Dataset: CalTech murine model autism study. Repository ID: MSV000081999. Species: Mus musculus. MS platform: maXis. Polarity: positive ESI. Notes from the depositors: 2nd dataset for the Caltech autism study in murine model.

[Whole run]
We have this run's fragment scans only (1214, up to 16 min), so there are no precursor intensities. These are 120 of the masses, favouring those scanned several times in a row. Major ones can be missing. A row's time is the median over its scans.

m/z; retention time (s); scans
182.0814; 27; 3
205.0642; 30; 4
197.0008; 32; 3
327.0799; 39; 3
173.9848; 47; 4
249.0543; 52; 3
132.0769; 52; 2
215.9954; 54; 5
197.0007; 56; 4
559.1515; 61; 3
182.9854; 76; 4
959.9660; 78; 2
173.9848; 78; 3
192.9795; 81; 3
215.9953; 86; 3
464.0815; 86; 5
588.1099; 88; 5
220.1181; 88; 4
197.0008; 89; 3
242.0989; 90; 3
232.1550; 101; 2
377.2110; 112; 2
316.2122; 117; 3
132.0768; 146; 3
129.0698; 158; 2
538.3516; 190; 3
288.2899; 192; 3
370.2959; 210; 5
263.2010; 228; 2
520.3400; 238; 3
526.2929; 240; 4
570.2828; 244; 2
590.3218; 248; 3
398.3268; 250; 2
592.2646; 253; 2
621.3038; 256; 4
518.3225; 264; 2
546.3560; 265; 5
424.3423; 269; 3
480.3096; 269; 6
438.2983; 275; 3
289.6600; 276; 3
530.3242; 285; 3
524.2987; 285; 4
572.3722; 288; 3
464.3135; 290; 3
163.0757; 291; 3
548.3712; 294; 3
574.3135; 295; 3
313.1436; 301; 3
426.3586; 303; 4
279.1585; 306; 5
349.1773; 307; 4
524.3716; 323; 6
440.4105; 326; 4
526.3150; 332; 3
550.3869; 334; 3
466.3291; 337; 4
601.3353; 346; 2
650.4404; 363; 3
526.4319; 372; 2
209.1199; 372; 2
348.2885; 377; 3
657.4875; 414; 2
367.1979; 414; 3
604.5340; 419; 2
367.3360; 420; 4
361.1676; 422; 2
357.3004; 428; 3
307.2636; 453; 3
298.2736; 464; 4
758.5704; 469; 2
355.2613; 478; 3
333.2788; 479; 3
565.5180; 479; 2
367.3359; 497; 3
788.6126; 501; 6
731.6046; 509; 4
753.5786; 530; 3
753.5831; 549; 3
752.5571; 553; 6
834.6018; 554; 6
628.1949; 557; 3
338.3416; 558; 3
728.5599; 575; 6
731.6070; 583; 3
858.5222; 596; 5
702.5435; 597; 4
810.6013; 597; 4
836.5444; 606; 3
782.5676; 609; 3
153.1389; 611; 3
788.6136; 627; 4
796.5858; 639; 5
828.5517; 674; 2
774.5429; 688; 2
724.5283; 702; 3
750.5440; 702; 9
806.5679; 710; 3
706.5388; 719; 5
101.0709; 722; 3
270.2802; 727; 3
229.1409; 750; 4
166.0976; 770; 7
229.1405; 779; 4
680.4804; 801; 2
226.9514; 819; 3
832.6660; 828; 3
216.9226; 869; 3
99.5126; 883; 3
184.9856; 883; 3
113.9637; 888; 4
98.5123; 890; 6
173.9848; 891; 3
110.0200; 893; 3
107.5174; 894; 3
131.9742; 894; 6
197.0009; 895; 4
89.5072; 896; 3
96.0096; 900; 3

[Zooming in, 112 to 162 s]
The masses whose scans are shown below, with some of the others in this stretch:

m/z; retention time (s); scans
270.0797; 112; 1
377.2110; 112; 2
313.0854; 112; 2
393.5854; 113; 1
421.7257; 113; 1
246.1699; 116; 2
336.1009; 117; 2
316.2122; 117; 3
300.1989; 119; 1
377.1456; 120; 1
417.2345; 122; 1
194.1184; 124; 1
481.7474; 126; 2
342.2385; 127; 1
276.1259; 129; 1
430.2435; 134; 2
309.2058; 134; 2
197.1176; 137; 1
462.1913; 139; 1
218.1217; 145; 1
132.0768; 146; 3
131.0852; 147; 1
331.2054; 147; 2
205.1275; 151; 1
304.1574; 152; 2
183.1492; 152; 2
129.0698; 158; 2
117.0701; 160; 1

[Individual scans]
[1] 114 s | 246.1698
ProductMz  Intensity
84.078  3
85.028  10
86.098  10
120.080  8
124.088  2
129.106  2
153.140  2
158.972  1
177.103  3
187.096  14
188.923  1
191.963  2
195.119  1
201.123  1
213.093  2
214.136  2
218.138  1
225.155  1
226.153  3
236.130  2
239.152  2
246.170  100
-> Ion formula probably C12H24NO4+.
Assigned peaks:
246.170: C12H24NO4+ precursor
187.096: C9H15O4+
86.098: C5H12N+
85.028: C4H5O2+

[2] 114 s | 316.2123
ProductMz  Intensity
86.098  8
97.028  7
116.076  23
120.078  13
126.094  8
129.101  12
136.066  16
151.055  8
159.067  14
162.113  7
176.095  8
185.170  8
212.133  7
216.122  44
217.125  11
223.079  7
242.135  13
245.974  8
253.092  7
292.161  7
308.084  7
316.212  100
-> Ion formula probably C16H30NO5+. This scan alone may not settle the call.

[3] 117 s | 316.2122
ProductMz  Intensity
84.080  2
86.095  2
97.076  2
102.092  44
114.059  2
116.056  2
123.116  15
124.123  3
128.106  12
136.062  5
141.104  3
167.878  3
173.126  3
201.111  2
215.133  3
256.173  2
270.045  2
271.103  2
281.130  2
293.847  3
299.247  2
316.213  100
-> Ion formula probably C16H30NO5+. This scan alone may not settle the call.
Assigned peaks:
316.213: C16H30NO5+ precursor
136.062: C4H10NO4+
128.106: C7H14NO+
123.116: C9H15+
102.092: C5H12NO+
84.080: C5H10N+
Ranked candidates for C16H29NO5 [M+H]+:
COC(=O)CCC(=O)OCCN1C(C)(C)CC(O)CC1(C)C (0.15)
C=C(CC(=O)OC)OOCCN1C(C)(C)CC(O)CC1(C)C (0.10)
something else (0.75)

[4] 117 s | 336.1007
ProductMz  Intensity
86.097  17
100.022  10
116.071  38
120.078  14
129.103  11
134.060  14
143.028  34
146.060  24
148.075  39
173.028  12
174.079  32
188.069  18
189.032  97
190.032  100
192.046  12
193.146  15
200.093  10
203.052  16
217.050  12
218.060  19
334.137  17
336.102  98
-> C15H18N3O4S+; most likely C15H17N3O4S as [M+H]+. No structure assigned. Likely class: Carboxylic acids and derivatives.
Assigned peaks:
336.102: C15H18N3O4S+ precursor
218.060: C7H12N3O3S+
217.050: C12H9O4+
203.052: C10H9N3S+•
200.093: C9H14NO4+
190.032: C10H8NOS+
174.079: C10H10N2O+•
173.028: C7H9O3S+
148.075: C9H10NO+
146.060: C9H8NO+
143.028: C5H7N2OS+
134.060: C8H8NO+
129.103: C6H13N2O+
116.071: C5H10NO2+
100.022: C4H6NS+
86.097: C5H12N+
Ranked candidates for C15H17N3O4S [M+H]+:
O=C(O)CNC(=O)C1CSC(Cc2c[nH]c3ccc(O)cc23)N1 (in silico) (0.23)
something else (0.77)

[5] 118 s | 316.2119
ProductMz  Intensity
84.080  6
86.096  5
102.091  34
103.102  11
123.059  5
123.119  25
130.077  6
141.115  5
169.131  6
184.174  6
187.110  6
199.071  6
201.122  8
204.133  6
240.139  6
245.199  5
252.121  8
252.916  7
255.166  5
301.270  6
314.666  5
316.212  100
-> Ion formula probably C16H30NO5+. This scan alone may not settle the call.

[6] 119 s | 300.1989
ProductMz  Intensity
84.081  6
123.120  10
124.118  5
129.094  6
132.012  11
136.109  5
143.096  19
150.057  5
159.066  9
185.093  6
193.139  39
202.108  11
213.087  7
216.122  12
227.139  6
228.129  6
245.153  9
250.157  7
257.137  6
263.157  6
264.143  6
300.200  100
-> Fragments with one fitting formula: 84.081 C5H10N+. Formula: undetermined. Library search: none.

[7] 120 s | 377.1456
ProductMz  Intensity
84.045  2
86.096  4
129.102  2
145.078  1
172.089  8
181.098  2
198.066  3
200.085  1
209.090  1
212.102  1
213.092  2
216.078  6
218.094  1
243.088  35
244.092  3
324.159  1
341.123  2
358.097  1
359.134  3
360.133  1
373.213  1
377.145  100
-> [M+H]+ of C17H20N4O6: Riboflavin, Cc1cc2nc3c(=O)[nH]c(=O)nc-3n(CC(O)C(O)C(O)CO)c2cc1C, or an isomer much like it. Likely class: Pteridines and derivatives.
Assigned peaks:
377.145: C17H21N4O6+ precursor
359.134: C17H19N4O5+
341.123: C17H17N4O4+
243.088: C12H11N4O2+
216.078: C11H10N3O2+
213.092: C14H13O2+
198.066: C11H8N3O+
181.098: C9H13N2O2+
172.089: C12H12O+•
129.102: C6H13N2O+
86.096: C5H12N+
84.045: C4H6NO+
Ranked candidates for C17H20N4O6 [M+H]+:
Riboflavin, Cc1cc2nc3c(=O)[nH]c(=O)nc-3n(CC(O)C(O)C(O)CO)c2cc1C (0.45)
something else (0.55)

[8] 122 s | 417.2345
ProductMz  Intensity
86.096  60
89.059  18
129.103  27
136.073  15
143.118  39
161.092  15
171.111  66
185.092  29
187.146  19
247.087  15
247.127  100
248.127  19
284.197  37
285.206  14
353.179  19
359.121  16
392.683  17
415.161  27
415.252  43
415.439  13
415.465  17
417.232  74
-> Fragments with one fitting formula: 161.092 C6H13N2O3+, 129.103 C6H13N2O+, 86.096 C5H12N+. Formula: undetermined. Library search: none.

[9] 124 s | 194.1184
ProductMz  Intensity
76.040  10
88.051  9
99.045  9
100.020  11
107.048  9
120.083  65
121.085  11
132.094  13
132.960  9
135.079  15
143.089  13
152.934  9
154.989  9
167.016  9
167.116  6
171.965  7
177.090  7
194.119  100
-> Composition C11H16NO2+; not identified further. This scan alone may not settle the call.

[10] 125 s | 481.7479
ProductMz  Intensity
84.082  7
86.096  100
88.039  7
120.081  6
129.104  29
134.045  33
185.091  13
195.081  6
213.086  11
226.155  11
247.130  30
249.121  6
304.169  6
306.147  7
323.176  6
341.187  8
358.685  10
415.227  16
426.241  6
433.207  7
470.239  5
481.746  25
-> Fragments with one fitting formula: 120.081 C8H10N+, 88.039 C3H6NO2+, 86.096 C5H12N+. Formula: undetermined. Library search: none.

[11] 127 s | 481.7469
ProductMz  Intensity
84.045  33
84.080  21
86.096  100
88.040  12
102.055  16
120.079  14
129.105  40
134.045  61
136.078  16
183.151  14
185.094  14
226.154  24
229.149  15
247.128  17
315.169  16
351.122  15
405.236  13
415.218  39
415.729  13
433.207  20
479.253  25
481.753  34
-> Fragments with one fitting formula: 102.055 C4H8NO2+, 88.040 C3H6NO2+, 86.096 C5H12N+, 84.080 C5H10N+, 84.045 C4H6NO+. Formula: undetermined. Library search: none.

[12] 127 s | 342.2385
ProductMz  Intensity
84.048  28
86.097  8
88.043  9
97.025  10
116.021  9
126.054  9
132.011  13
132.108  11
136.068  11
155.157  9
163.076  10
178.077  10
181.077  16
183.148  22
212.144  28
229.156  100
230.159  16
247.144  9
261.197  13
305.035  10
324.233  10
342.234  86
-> Fragments with one fitting formula: 86.097 C5H12N+. Ranked ion formulas (unconfirmed): C17H32N3O4+, score 0.10. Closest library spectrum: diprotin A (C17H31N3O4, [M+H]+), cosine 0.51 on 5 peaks; too weak to name it.

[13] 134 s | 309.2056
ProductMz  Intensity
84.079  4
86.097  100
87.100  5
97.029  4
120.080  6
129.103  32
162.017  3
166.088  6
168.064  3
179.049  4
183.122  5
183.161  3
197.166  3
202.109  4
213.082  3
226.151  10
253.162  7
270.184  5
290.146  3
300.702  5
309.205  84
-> Fragments with one fitting formula: 120.080 C8H10N+, 86.097 C5H12N+. Formula: undetermined. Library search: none.

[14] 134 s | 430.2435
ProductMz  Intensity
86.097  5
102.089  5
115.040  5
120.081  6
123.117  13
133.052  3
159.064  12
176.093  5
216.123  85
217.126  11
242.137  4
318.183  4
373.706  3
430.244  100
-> Likely COC(=O)CCC(=O)OCCN1C(C)(C)CC(OC(=O)CCC(=O)OC)CC1(C)C (C21H35NO8, [M+H]+).
Assigned peaks:
430.244: C21H36NO8+ precursor
216.123: C10H18NO4+
176.093: C7H14NO4+
159.064: C7H11O4+ (*CCOC(=O)CCC(=O)OC)
123.117: C9H15+
120.081: C8H10N+
115.040: C5H7O3+ (*C(=O)CCC(=O)OC)
86.097: C5H12N+
Ranked candidates for C21H35NO8 [M+H]+:
COC(=O)CCC(=O)OCCN1C(C)(C)CC(OC(=O)CCC(=O)OC)CC1(C)C (0.75)
something else (0.25)

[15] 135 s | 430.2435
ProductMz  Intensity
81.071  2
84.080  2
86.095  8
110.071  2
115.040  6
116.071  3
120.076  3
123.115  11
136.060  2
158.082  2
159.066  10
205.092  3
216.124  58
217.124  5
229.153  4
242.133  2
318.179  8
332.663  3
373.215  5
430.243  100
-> Ion formula probably C21H36NO8+.
Assigned peaks:
430.243: C21H36NO8+ precursor
216.124: C10H18NO4+
159.066: C7H11O4+
116.071: C5H10NO2+
115.040: C5H7O3+

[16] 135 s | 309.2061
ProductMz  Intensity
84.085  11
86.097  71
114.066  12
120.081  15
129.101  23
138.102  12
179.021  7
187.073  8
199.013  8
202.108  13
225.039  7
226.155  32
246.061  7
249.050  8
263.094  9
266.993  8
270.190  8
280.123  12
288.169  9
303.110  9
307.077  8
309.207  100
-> Fragments with one fitting formula: 120.081 C8H10N+, 86.097 C5H12N+. Formula: undetermined. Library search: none.

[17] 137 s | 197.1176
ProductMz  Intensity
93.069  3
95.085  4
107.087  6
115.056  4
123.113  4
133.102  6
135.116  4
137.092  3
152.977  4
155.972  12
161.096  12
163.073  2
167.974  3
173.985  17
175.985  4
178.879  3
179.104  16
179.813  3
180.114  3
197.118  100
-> Composition C11H17O3+; not identified further. This scan alone may not settle the call.

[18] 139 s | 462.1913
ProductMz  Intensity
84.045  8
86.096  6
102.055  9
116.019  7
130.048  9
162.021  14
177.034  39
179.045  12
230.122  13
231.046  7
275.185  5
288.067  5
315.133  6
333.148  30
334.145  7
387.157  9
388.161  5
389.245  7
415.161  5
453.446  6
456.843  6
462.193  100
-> Ion formula probably C19H32N3O8S+.
Assigned peaks:
462.193: C19H32N3O8S+ precursor
333.148: C14H25N2O5S+
315.133: C14H21NO7+•
275.185: C14H27O5+
230.122: C11H20NO2S+
179.045: C8H7N2O3+
102.055: C4H8NO2+
86.096: C5H12N+
84.045: C4H6NO+

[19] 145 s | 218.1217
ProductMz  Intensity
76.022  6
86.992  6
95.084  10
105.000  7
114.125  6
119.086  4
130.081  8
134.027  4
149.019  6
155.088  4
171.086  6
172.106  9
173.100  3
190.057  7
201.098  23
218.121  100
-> Ion formula probably C10H20NO2S+. This spectrum alone may not be enough to confirm it.

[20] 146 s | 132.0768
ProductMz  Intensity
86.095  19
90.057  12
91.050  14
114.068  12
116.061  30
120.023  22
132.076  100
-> Ion formula probably C4H10N3O2+.

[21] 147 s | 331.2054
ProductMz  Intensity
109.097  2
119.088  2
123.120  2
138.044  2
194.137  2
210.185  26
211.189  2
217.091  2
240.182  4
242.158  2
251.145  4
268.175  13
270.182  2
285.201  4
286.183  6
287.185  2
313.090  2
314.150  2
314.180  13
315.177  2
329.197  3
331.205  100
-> Mass differences fit NH3 to 314.180, CH3NO to 286.183, CH2O2 to 285.201. Formula: undetermined. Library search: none.

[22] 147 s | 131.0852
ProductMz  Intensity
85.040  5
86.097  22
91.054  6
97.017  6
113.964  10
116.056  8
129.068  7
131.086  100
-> Fragments with one fitting formula: 91.054 C7H7+. Formula: undetermined. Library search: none.

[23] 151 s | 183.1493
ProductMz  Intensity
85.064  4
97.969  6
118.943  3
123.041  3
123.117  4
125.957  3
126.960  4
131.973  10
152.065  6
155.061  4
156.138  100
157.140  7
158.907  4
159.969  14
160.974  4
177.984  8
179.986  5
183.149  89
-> C10H19N2O+; most likely C10H18N2O as [M+H]+. No structure assigned.
Assigned peaks:
183.149: C10H19N2O+ precursor
156.138: C9H18NO+

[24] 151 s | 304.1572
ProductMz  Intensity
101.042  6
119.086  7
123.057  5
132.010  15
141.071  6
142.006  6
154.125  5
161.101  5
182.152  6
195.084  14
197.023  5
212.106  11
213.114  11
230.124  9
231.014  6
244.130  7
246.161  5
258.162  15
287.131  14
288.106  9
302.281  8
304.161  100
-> Mass differences fit NH3 to 287.131. Fragments with one fitting formula: 119.086 C9H11+. Formula: undetermined. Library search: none.

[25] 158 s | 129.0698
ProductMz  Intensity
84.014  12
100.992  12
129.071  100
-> Composition C10H9+; not identified further. This scan alone may not settle the call.

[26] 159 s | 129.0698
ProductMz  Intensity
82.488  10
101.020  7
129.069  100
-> Ion formula probably C10H9+. This scan alone may not settle the call.

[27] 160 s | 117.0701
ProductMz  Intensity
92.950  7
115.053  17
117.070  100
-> Ion formula probably C9H9+. This scan alone may not settle the call.

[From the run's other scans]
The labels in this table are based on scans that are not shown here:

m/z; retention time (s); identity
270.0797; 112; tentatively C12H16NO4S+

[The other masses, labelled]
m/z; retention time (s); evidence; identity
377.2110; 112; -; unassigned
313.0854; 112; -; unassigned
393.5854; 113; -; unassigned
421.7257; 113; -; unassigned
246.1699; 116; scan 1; tentatively C12H24NO4+
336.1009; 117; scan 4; probably C15H17N3O4S [M+H]+
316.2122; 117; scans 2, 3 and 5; tentatively C16H30NO5+
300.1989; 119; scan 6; unassigned
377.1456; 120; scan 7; Riboflavin or an isomer, C17H20N4O6 [M+H]+
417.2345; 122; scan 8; unassigned
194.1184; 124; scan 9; probably C11H16NO2+
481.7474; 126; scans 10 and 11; unassigned
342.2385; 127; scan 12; unassigned
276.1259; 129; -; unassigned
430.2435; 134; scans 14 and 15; likely COC(=O)CCC(=O)OCCN1C(C)(C)CC(OC(=O)CCC(=O)OC)CC1(C)C, C21H35NO8 [M+H]+, usually a lab contaminant
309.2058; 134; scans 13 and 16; unassigned
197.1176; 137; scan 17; probably C11H17O3+
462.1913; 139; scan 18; tentatively C19H32N3O8S+
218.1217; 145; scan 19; tentatively C10H20NO2S+
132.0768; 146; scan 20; tentatively C4H10N3O2+
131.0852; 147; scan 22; unassigned
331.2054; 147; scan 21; unassigned
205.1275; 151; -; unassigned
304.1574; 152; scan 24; unassigned
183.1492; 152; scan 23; probably C10H18N2O [M+H]+
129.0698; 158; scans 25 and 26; probably C10H9+
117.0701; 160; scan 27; tentatively C9H9+